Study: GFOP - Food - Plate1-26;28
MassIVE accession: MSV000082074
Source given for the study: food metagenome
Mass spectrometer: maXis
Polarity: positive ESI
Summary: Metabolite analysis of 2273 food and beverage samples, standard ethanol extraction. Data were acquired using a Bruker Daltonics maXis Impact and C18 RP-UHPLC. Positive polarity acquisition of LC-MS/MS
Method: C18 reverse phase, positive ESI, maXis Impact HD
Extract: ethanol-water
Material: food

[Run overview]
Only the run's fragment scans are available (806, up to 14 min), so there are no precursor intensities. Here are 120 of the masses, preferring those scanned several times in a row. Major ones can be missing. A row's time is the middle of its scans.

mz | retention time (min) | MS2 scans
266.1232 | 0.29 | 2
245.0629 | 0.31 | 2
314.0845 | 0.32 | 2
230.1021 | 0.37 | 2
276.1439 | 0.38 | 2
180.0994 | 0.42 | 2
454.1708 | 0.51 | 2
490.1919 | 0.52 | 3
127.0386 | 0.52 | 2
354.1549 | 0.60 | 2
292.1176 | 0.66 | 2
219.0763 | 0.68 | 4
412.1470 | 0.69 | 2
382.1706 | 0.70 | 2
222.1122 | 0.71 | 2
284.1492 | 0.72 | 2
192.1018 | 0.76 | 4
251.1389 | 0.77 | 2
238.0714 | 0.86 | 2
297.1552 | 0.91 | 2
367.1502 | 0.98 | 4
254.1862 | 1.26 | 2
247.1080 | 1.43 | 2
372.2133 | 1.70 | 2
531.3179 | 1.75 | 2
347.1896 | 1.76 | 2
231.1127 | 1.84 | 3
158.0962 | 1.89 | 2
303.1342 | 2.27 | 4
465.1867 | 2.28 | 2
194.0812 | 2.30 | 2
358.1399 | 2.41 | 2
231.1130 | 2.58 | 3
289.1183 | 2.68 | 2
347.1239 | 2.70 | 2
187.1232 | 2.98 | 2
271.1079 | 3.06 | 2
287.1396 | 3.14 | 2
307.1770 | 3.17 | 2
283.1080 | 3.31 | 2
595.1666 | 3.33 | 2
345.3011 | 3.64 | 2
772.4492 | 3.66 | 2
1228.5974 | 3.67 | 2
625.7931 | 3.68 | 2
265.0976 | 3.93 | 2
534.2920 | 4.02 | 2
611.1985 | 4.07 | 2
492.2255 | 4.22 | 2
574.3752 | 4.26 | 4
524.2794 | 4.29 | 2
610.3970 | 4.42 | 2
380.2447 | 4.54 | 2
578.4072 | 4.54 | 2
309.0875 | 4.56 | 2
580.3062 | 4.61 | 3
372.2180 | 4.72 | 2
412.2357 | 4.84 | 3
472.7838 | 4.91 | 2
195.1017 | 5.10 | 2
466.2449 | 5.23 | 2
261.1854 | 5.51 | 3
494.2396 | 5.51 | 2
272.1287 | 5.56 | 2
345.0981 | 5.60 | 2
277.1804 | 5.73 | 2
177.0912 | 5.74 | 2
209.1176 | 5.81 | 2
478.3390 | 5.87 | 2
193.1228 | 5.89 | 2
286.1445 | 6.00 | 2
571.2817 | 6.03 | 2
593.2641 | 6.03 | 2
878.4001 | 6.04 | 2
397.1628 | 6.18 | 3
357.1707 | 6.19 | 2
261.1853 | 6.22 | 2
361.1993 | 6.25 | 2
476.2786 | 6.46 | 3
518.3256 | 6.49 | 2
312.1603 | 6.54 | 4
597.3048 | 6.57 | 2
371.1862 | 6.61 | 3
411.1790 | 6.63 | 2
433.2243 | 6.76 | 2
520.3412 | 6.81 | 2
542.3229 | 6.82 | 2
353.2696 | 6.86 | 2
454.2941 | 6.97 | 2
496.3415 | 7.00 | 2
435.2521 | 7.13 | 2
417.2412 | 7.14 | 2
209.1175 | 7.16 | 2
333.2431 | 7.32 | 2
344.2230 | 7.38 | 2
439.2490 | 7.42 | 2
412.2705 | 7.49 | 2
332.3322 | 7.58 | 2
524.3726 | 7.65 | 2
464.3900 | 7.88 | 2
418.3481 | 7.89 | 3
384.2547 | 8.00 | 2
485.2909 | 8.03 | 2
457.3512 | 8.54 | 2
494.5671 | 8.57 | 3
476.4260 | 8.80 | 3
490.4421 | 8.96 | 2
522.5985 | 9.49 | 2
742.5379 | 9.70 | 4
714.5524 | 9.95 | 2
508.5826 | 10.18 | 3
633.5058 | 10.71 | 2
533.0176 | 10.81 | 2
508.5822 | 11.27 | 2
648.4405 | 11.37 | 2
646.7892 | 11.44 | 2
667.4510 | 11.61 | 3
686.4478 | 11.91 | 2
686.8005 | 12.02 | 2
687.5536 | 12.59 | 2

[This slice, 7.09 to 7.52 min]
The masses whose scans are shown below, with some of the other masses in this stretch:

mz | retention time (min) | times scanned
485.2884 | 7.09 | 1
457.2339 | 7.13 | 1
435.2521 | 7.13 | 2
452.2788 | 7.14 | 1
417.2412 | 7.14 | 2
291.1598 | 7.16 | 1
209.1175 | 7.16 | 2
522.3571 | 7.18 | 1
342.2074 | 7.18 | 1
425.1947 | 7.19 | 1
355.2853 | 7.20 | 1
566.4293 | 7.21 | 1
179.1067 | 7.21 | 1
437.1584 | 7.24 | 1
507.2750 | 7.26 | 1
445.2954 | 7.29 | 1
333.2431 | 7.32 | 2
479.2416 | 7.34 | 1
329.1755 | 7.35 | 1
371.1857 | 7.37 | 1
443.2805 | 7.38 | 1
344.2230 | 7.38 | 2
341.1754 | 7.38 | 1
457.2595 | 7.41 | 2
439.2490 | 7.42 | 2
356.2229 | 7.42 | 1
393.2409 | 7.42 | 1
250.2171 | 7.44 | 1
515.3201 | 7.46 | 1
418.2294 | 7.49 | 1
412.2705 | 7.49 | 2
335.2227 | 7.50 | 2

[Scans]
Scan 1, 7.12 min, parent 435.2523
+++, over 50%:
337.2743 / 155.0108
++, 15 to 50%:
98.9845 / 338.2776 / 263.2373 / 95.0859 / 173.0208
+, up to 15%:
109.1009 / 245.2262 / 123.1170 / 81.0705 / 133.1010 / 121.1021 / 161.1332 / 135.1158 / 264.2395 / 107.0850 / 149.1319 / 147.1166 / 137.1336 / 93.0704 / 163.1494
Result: A weak lead: LPA 18:2, C21H39O7P, [M+H]+.
Assigned peaks: 81.0705 C6H9+ | 93.0704 C7H9+ | 95.0859 C7H11+ | 98.9845 H4O4P+ | 107.0850 C8H11+ | 109.1009 C8H13+ | 121.1021 C9H13+ | 123.1170 C9H15+ | 133.1010 C10H13+ | 147.1166 C11H15+ | 149.1319 C11H17+ | 155.0108 C3H8O5P+ | 161.1332 C12H17+ | 173.0208 C3H10O6P+ | 245.2262 C18H29+ | 263.2373 C18H31O+ (loss of C3H9O6P) | 337.2743 C21H37O3+ (loss of H3PO4)

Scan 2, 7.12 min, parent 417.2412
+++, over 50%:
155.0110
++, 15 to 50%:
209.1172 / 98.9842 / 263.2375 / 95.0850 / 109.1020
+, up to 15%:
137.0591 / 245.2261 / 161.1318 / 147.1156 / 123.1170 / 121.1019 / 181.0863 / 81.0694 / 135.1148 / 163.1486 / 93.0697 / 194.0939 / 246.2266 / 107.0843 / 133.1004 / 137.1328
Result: Ion formula probably C21H38O6P+.
Assigned peaks: 81.0694 C6H9+ | 93.0697 C7H9+ | 95.0850 C7H11+ | 98.9842 H4O4P+ | 109.1020 C8H13+ | 121.1019 C9H13+ | 123.1170 C9H15+ | 133.1004 C10H13+ | 137.0591 C8H9O2+ | 137.1328 C10H17+ | 155.0110 C3H8O5P+ | 161.1318 C12H17+ | 163.1486 C12H19+ | 181.0863 C10H13O3+ | 209.1172 C12H17O3+ | 245.2261 C18H29+ (loss of C3H9O6P) | 263.2375 C18H31O+ (loss of C3H7O5P)
Possible structures for C21H37O6P [M+H]+ (probability): 0.43 CPA(18:2(9Z,12Z)/0:0), CCCCCC=CCC=CCCCCCCCC(=O)OCC1COP(=O)(O)O1 | 0.57 none of these

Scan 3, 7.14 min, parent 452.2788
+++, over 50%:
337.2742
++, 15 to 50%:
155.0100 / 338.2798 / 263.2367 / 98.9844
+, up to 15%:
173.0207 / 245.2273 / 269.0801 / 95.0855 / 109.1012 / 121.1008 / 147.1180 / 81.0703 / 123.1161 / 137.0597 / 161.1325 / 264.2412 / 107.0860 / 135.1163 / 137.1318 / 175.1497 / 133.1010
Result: Comes out with scan 1, and together they fit one molecule, C21H39O7P, as [M+H]+ there and [M+NH4]+ here. The ion is then C21H43NO7P+.
Assigned peaks: 81.0703 C6H9+ | 95.0855 C7H11+ | 98.9844 H4O4P+ | 109.1012 C8H13+ | 121.1008 C9H13+ | 123.1161 C9H15+ | 137.0597 C8H9O2+ | 155.0100 C3H8O5P+ | 161.1325 C12H17+ | 173.0207 C3H10O6P+ | 245.2273 C18H29+ | 263.2367 C18H31O+

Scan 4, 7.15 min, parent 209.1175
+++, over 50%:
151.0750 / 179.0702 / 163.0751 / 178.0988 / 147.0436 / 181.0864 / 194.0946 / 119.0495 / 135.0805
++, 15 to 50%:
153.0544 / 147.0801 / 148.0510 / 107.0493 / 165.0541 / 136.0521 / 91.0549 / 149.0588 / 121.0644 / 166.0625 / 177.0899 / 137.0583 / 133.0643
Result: Likely formula C12H16O3 ([M+H]+, ion C12H17O3+).
Assigned peaks: 91.0549 C7H7+ (loss of C5H10O3) | 107.0493 C7H7O+ (loss of C5H10O2) | 119.0495 C8H7O+ (loss of C4H10O2) | 121.0644 C8H9O+ (loss of C4H8O2) | 133.0643 C9H9O+ (loss of C3H8O2) | 135.0805 C9H11O+ (loss of C3H6O2) | 136.0521 C8H8O2+• | 147.0436 C9H7O2+ | 147.0801 C10H11O+ (loss of C2H6O2) | 148.0510 C9H8O2+• | 149.0588 C9H9O2+ (loss of C3H8O) | 151.0750 C9H11O2+ (loss of C3H6O) | 153.0544 C8H9O3+ (loss of C4H8) | 163.0751 C10H11O2+ (loss of C2H6O) | 165.0541 C9H9O3+ (loss of C3H8) | 166.0625 C9H10O3+• | 178.0988 C11H14O2+• | 179.0702 C10H11O3+ (loss of C2H6) | 181.0864 C10H13O3+ (loss of C2H4) | 194.0946 C11H14O3+•
Possible structures for C12H16O3 [M+H]+ (probability): 0.42 Isoelemicin, CC=Cc1cc(OC)c(OC)c(OC)c1 | 0.17 alpha-Asarone, CC=Cc1cc(OC)c(OC)cc1OC | 0.41 none of these

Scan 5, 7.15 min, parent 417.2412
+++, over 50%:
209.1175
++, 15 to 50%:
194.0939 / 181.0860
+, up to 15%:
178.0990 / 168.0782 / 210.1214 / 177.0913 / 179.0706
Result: Ion formula probably C21H38O6P+. Another ion of the same compound would help confirm this.
Assigned peaks: 178.0990 C11H14O2+• | 181.0860 C10H13O3+ | 194.0939 C11H14O3+• | 209.1175 C12H17O3+

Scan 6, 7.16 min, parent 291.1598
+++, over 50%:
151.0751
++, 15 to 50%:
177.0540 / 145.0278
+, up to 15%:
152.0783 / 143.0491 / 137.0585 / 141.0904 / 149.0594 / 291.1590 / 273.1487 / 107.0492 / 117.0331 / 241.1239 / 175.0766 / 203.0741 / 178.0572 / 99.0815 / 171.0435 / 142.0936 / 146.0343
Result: [M+H]+ of C17H22O4; best candidate, uncertain: [6]-Dehydrogingerdione, CCCCCC(=O)CC(=O)C=Cc1ccc(O)c(OC)c1.
Assigned peaks: 107.0492 C7H7O+ (loss of C10H16O3) | 141.0904 C8H13O2+ (loss of C9H10O2) | 143.0491 C10H7O+ (loss of C7H16O3) | 145.0278 C9H5O2+ (loss of C8H18O2) | 149.0594 C9H9O2+ (loss of C8H14O2) | 151.0751 C9H11O2+ (loss of C8H12O2) | 177.0540 C10H9O3+ (loss of C7H14O) | 273.1487 C17H21O3+ (loss of H2O) | 291.1590 precursor
Possible structures for C17H22O4 [M+H]+ (probability): 0.65 [6]-Dehydrogingerdione, CCCCCC(=O)CC(=O)C=Cc1ccc(O)c(OC)c1 | 0.35 none of these

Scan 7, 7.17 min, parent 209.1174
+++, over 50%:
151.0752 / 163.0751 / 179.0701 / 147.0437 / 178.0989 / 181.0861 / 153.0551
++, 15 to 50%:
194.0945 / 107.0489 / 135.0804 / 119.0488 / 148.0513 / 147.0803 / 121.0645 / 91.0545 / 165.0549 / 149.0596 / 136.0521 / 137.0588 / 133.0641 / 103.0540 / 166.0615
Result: Likely formula C12H16O3 ([M+H]+, ion C12H17O3+).
Assigned peaks: 91.0545 C7H7+ (loss of C5H10O3) | 103.0540 C8H7+ (loss of C4H10O3) | 107.0489 C7H7O+ (loss of C5H10O2) | 119.0488 C8H7O+ (loss of C4H10O2) | 121.0645 C8H9O+ (loss of C4H8O2) | 133.0641 C9H9O+ (loss of C3H8O2) | 135.0804 C9H11O+ (loss of C3H6O2) | 136.0521 C8H8O2+• | 137.0588 C8H9O2+ (loss of C4H8O) | 147.0437 C9H7O2+ | 147.0803 C10H11O+ (loss of C2H6O2) | 148.0513 C9H8O2+• | 149.0596 C9H9O2+ (loss of C3H8O) | 151.0752 C9H11O2+ (loss of C3H6O) | 153.0551 C8H9O3+ (loss of C4H8) | 163.0751 C10H11O2+ (loss of C2H6O) | 165.0549 C9H9O3+ (loss of C3H8) | 166.0615 C9H10O3+• | 178.0989 C11H14O2+• | 179.0701 C10H11O3+ (loss of C2H6) | 181.0861 C10H13O3+ (loss of C2H4) | 194.0945 C11H14O3+•
Possible structures for C12H16O3 [M+H]+ (probability): 0.42 Isoelemicin, CC=Cc1cc(OC)c(OC)c(OC)c1 | 0.17 alpha-Asarone, CC=Cc1cc(OC)c(OC)cc1OC | 0.41 none of these

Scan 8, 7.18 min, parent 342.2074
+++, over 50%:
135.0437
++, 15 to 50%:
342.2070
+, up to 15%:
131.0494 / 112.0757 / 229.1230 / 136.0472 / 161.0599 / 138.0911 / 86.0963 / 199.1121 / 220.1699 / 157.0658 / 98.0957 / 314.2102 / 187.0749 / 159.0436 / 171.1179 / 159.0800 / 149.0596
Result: C21H27NO3, seen as [M+H]+. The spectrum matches Pipernonaline, O=C(C=CCCCCC=Cc1ccc2c(c1)OCO2)N1CCCCC1 (MSI level 2).
Assigned peaks: 86.0963 C5H12N+ (*N1CCCCC1) | 98.0957 C6H12N+ | 112.0757 C6H10NO+ (*C(=O)N1CCCCC1) | 131.0494 C9H7O+ | 135.0437 C8H7O2+ | 138.0911 C8H12NO+ (*C=CC(=O)N1CCCCC1) | 149.0596 C9H9O2+ (*C=Cc1ccc2c(c1)OCO2) | 157.0658 C11H9O+ (loss of C10H19NO2) | 159.0436 C10H7O2+ (loss of C11H21NO) | 159.0800 C11H11O+ (loss of C10H17NO2) | 161.0599 C10H9O2+ (*CC=Cc1ccc2c(c1)OCO2) | 187.0749 C12H11O2+ (loss of C9H17NO) | 199.1121 C14H15O+ (loss of C7H13NO2) | 220.1699 C14H22NO+ (*C=CCCCCC=CC(=O)N1CCCCC1) | 229.1230 C15H17O2+ (*C=CCCCCC=Cc1ccc2c(c1)OCO2) | 314.2102 C20H28NO2+ (loss of CO) | 342.2070 precursor

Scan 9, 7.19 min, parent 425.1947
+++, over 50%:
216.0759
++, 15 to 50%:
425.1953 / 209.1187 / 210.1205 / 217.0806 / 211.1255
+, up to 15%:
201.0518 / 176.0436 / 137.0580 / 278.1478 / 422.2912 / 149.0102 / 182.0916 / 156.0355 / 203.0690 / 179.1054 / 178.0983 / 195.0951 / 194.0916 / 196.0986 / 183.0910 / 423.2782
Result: Likely formula C23H30O6 ([M+Na]+, ion C23H30NaO6+). Another ion of the same compound would help confirm this.
Assigned peaks: 137.0580 C6H10NaO2+ | 176.0436 C8H9NaO3+• | 201.0518 C10H10NaO3+ | 216.0759 C11H13NaO3+• | 425.1953 precursor

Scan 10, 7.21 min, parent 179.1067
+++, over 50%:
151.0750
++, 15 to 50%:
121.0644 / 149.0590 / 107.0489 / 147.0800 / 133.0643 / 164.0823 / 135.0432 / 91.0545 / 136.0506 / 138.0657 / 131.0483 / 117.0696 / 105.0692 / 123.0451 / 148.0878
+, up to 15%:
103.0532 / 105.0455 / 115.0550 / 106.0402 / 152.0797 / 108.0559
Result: Likely formula C11H14O2 ([M+H]+, ion C11H15O2+).
Assigned peaks: 91.0545 C7H7+ (loss of C4H8O2) | 103.0532 C8H7+ (loss of C3H8O2) | 105.0692 C8H9+ (loss of C3H6O2) | 107.0489 C7H7O+ (loss of C4H8O) | 115.0550 C9H7+ | 117.0696 C9H9+ (loss of C2H6O2) | 121.0644 C8H9O+ (loss of C3H6O) | 131.0483 C9H7O+ | 133.0643 C9H9O+ (loss of C2H6O) | 135.0432 C8H7O2+ (loss of C3H8) | 147.0800 C10H11O+ (loss of CH4O) | 148.0878 C10H12O+• | 149.0590 C9H9O2+ (loss of C2H6) | 151.0750 C9H11O2+ (loss of C2H4) | 164.0823 C10H12O2+•
Possible structures for C11H14O2 [M+H]+ (probability): 0.41 Methyl isoeugenol, CC=Cc1ccc(OC)c(OC)c1 | 0.59 none of these

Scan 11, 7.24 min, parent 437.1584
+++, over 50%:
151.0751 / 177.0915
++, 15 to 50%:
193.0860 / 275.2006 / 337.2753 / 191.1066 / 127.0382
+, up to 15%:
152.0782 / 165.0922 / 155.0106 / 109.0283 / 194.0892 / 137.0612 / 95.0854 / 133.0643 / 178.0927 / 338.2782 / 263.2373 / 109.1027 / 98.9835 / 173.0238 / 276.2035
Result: [M+Na]+ of C23H26O7; best candidate, uncertain: C=CCc1cc(OC)c(OC(C)C(OC(C)=O)c2ccc3c(c2)OCO3)c(OC)c1. A better scan would help confirm this.
Assigned peaks: 95.0854 C7H11+ | 109.0283 C6H5O2+ | 127.0382 C6H7O3+ | 133.0643 C9H9O+ | 151.0751 C9H11O2+ | 177.0915 C11H13O2+ | 191.1066 C12H15O2+ | 193.0860 C11H13O3+
Possible structures for C23H26O7 [M+Na]+ (probability): 0.63 C=CCc1cc(OC)c(OC(C)C(OC(C)=O)c2ccc3c(c2)OCO3)c(OC)c1 | 0.37 none of these

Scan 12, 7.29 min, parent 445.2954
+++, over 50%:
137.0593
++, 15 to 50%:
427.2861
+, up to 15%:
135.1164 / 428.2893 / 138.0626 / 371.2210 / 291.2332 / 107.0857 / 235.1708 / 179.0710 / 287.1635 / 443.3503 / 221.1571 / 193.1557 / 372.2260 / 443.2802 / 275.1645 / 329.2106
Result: Ion formula probably C27H41O5+. This spectrum alone may not be enough to confirm it.
Assigned peaks: 107.0857 C8H11+ | 135.1164 C10H15+ | 137.0593 C8H9O2+ | 371.2210 C23H31O4+ (loss of C4H10O)

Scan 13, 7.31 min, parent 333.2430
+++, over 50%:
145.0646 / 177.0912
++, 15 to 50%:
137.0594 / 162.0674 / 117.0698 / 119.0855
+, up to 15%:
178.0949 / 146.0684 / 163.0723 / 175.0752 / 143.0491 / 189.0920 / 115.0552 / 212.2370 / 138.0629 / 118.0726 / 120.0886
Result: The ion is C21H33O3+.
Assigned peaks: 117.0698 C9H9+ | 119.0855 C9H11+ | 137.0594 C8H9O2+ (loss of C13H24O) | 143.0491 C10H7O+ | 145.0646 C10H9O+ (loss of C11H24O2) | 162.0674 C10H10O2+• | 175.0752 C11H11O2+ (loss of C10H22O) | 177.0912 C11H13O2+ (loss of C10H20O)

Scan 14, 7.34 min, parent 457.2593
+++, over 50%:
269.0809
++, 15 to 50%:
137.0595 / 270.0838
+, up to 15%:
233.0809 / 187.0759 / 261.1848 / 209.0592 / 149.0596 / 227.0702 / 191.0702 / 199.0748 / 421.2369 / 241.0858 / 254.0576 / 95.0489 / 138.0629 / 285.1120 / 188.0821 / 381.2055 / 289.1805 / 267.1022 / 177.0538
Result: Ion formula probably C27H37O6+.
Assigned peaks: 95.0489 C6H7O+ | 137.0595 C8H9O2+ | 149.0596 C9H9O2+ | 187.0759 C12H11O2+ | 191.0702 C11H11O3+ | 199.0748 C13H11O2+ | 209.0592 C14H9O2+ | 227.0702 C14H11O3+ | 233.0809 C13H13O4+ | 241.0858 C15H13O3+ | 261.1848 C17H25O2+ (loss of C10H12O4) | 269.0809 C16H13O4+ (loss of C11H24O2) | 285.1120 C17H17O4+ (loss of C10H20O2) | 421.2369 C27H33O4+ (loss of 2 H2O)

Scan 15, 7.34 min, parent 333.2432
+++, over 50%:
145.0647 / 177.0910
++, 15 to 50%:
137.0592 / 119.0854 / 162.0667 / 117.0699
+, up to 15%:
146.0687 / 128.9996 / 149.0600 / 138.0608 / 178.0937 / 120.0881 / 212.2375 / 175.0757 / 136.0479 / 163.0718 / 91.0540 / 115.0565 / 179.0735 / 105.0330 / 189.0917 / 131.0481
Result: Likely 10-Gingerol, CCCCCCCCCC(O)CC(=O)CCc1ccc(O)c(OC)c1 or a close isomer (C21H34O4, [M+H-H2O]+). Likely class: Phenols.
Assigned peaks: 91.0540 C7H7+ | 117.0699 C9H9+ | 119.0854 C9H11+ | 137.0592 C8H9O2+ (loss of C13H24O) | 145.0647 C10H9O+ (loss of C11H24O2) | 149.0600 C9H9O2+ (loss of C12H24O) | 162.0667 C10H10O2+• | 175.0757 C11H11O2+ (loss of C10H22O) | 177.0910 C11H13O2+ (loss of C10H20O)

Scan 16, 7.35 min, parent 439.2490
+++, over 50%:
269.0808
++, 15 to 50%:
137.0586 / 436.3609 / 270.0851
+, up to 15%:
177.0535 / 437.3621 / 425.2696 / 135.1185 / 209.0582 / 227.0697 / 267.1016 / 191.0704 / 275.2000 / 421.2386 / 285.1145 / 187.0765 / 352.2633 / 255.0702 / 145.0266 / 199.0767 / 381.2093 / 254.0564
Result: The ion is C27H35O5+.

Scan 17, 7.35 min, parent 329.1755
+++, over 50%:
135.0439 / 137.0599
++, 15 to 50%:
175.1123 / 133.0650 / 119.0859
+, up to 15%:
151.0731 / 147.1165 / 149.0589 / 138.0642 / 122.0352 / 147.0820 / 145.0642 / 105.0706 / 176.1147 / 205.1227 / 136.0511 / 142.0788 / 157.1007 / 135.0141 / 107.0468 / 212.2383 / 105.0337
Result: C20H24O4, seen as [M+H]+. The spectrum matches 4-[4-(1,3-benzodioxol-5-yl)-2,3-dimethylbutyl]-2-methoxyphenol, COc1cc(CC(C)C(C)Cc2ccc3c(c2)OCO3)ccc1O (MSI level 2).
Assigned peaks: 105.0706 C8H9+ | 119.0859 C9H11+ | 133.0650 C9H9O+ (loss of C11H16O3) | 135.0439 C8H7O2+ methylenedioxybenzyl or methoxybenzoyl | 137.0599 C8H9O2+ (loss of C12H16O2) | 145.0642 C10H9O+ (loss of C10H16O3) | 147.1165 C11H15+ (loss of C9H10O4) | 149.0589 C9H9O2+ (loss of C11H16O2) | 157.1007 C12H13+ (loss of C8H12O4) | 175.1123 C12H15O+ (loss of C8H10O3) | 205.1227 C13H17O2+ (loss of C7H8O2)

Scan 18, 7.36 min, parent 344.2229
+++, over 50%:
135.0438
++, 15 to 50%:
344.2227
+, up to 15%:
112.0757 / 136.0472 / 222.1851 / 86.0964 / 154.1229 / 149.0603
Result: [M+H]+ of Piperolein B (C21H29NO3); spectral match. O=C(CCCCCCC=Cc1ccc2c(c1)OCO2)N1CCCCC1 A positional isomer or stereoisomer could give the same spectrum.
Assigned peaks: 86.0964 C5H12N+ (*N1CCCCC1) | 112.0757 C6H10NO+ (*C(=O)N1CCCCC1) | 135.0438 C8H7O2+ | 154.1229 C9H16NO+ (*CCCC(=O)N1CCCCC1) | 222.1851 C14H24NO+ (*C=CCCCCCCC(=O)N1CCCCC1) | 344.2227 precursor

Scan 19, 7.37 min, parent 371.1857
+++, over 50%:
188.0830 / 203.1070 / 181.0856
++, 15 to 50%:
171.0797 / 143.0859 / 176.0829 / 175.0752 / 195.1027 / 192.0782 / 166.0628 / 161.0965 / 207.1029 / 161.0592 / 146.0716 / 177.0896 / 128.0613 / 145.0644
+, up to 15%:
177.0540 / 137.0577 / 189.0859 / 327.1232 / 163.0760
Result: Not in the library, but it fragments like 2-Methoxy-4-{(2S,3R)-7-methoxy-3-methyl-5-[(1E)-1-propen-1-yl]-2,3-dihydro-1-benzofuran-2-yl}phenol (CC=Cc1cc(OC)c2c(c1)C(C)C(c1ccc(O)c(OC)c1)O2) offset by +44.0262 = +C2H4O. 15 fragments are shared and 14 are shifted. Formula C22H26O5, [M+H]+. The formula is firmer than the structure.
Assigned peaks: 128.0613 C10H8+• | 143.0859 C11H11+ | 145.0644 C10H9O+ | 146.0716 C10H10O+• | 161.0592 C10H9O2+ | 161.0965 C11H13O+ | 163.0760 C10H11O2+ | 166.0628 C9H10O3+• | 171.0797 C12H11O+ | 175.0752 C11H11O2+ (loss of C11H16O3) | 181.0856 C10H13O3+ (loss of C12H14O2) | 188.0830 C12H12O2+• | 192.0782 C11H12O3+• | 203.1070 C13H15O2+ (loss of C9H12O3) | 327.1232 C19H19O5+ (loss of C3H8)

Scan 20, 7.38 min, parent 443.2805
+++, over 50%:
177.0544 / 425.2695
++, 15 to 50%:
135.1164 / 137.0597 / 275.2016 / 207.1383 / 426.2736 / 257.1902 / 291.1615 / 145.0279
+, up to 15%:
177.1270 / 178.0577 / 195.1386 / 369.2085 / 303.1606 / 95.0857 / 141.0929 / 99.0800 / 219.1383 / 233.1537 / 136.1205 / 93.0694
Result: Ion formula probably C27H39O5+.
Assigned peaks: 93.0694 C7H9+ | 95.0857 C7H11+ | 99.0800 C6H11O+ | 135.1164 C10H15+ | 137.0597 C8H9O2+ | 145.0279 C9H5O2+ | 177.0544 C10H9O3+ | 177.1270 C12H17O+ | 195.1386 C12H19O2+ | 207.1383 C13H19O2+ | 219.1383 C14H19O2+ | 233.1537 C15H21O2+ | 257.1902 C18H25O+ (loss of C9H14O4) | 275.2016 C18H27O2+ (loss of C9H12O3) | 425.2695 C27H37O4+ (loss of H2O)

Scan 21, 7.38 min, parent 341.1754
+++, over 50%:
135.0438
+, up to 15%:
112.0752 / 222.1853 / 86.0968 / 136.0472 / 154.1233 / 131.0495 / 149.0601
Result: Likely formula C21H24O4 ([M+H]+, ion C21H25O4+).
Assigned peaks: 135.0438 C8H7O2+

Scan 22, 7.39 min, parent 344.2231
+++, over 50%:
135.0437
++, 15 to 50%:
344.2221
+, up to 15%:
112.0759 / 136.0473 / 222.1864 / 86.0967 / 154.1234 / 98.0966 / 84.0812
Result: [M+H]+, C21H29NO3, C(C=Cc1ccc2c(c1)OCO2)CCCCCC(=O)N1CCCCC1, Piperolein B [level 2].
Assigned peaks: 84.0812 C5H10N+ tetrahydropyridinium (piperidine type) | 86.0967 C5H12N+ (*N1CCCCC1) | 98.0966 C6H12N+ | 112.0759 C6H10NO+ (*C(=O)N1CCCCC1) | 135.0437 C8H7O2+ | 154.1234 C9H16NO+ (*CCCC(=O)N1CCCCC1) | 344.2221 precursor

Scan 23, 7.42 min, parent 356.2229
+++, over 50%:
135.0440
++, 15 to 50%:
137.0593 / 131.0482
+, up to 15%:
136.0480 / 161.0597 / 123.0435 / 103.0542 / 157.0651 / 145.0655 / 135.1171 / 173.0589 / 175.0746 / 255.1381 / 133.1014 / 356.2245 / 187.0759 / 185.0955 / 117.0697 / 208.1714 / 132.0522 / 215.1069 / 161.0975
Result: The ion is C22H30NO3+. Likely class: Benzodioxoles.
Assigned peaks: 103.0542 C8H7+ | 123.0435 C7H7O2+ | 131.0482 C9H7O+ | 135.0440 C8H7O2+ | 137.0593 C8H9O2+ | 145.0655 C10H9O+ | 157.0651 C11H9O+ (loss of C11H21NO2) | 161.0597 C10H9O2+ (loss of C12H21NO) | 356.2245 precursor

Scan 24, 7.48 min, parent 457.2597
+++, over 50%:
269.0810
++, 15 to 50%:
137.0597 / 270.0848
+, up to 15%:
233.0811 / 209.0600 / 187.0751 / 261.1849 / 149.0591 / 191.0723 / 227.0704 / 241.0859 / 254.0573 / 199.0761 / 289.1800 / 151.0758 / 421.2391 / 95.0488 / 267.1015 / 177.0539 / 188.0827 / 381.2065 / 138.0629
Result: Ion formula probably C27H37O6+.
Assigned peaks: 95.0488 C6H7O+ | 137.0597 C8H9O2+ | 149.0591 C9H9O2+ | 151.0758 C9H11O2+ | 177.0539 C10H9O3+ | 187.0751 C12H11O2+ | 199.0761 C13H11O2+ | 209.0600 C14H9O2+ | 227.0704 C14H11O3+ | 233.0811 C13H13O4+ | 241.0859 C15H13O3+ | 261.1849 C17H25O2+ (loss of C10H12O4) | 267.1015 C17H15O3+ (loss of C10H22O3) | 269.0810 C16H13O4+ (loss of C11H24O2) | 289.1800 C18H25O3+ (loss of C9H12O3)

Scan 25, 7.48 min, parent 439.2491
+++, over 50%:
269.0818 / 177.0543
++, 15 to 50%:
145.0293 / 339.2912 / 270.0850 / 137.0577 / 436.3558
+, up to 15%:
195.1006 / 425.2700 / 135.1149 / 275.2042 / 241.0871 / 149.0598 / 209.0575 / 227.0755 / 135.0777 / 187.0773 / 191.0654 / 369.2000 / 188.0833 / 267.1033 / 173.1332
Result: The ion is C27H35O5+.
Assigned peaks: 145.0293 C9H5O2+ | 149.0598 C9H9O2+ | 173.1332 C13H17+ | 177.0543 C10H9O3+ | 195.1006 C11H15O3+ | 269.0818 C16H13O4+ (loss of C11H22O)

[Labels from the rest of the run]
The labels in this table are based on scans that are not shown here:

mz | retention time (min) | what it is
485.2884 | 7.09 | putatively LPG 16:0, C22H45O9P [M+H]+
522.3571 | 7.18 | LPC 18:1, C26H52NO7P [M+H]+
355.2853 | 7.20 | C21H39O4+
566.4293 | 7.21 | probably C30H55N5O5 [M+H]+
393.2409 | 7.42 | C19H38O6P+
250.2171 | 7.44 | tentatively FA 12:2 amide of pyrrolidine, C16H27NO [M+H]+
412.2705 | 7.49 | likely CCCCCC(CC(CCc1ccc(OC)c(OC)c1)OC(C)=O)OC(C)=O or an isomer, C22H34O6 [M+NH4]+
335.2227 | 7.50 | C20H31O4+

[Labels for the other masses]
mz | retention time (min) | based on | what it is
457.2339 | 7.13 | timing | probably [M+Na]+ of the molecule that gives 435.2521 (tentatively LPA 18:2)
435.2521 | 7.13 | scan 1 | tentatively LPA 18:2, C21H39O7P [M+H]+
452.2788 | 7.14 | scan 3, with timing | probably [M+NH4]+ of the molecule that gives 435.2521 (tentatively LPA 18:2)
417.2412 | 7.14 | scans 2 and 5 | tentatively C21H38O6P+
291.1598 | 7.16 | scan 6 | tentatively [6]-Dehydrogingerdione, C17H22O4 [M+H]+
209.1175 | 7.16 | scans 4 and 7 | probably C12H16O3 [M+H]+
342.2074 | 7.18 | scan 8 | putatively Pipernonaline, C21H27NO3 [M+H]+
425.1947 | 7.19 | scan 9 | probably C23H30O6 [M+Na]+
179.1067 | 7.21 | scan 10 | probably C11H14O2 [M+H]+
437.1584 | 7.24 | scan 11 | tentatively C=CCc1cc(OC)c(OC(C)C(OC(C)=O)c2ccc3c(c2)OCO3)c(OC)c1, C23H26O7 [M+Na]+
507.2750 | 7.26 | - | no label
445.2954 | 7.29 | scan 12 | tentatively C27H41O5+
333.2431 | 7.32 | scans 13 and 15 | likely 10-Gingerol or an isomer, C21H34O4 [M+H-H2O]+
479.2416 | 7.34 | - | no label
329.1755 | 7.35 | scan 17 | putatively 4-[4-(1,3-benzodioxol-5-yl)-2,3-dimethylbutyl]-2-methoxyphenol, C20H24O4 [M+H]+
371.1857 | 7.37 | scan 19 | probably C22H26O5 [M+H]+
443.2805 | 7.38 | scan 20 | tentatively C27H39O5+
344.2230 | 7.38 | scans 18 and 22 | putatively Piperolein B, C21H29NO3 [M+H]+
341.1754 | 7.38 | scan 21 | probably C21H24O4 [M+H]+
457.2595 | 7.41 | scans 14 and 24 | tentatively C27H37O6+
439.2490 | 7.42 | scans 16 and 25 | probably C27H35O5+
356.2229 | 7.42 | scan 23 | C22H30NO3+
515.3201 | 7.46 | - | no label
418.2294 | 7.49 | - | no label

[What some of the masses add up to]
- At 7.13 min, 3 masses probably come from one molecule, tentatively LPA 18:2 (C21H39O7P): 435.2521 [M+H]+, 457.2339 [M+Na]+ and 452.2788 [M+NH4]+.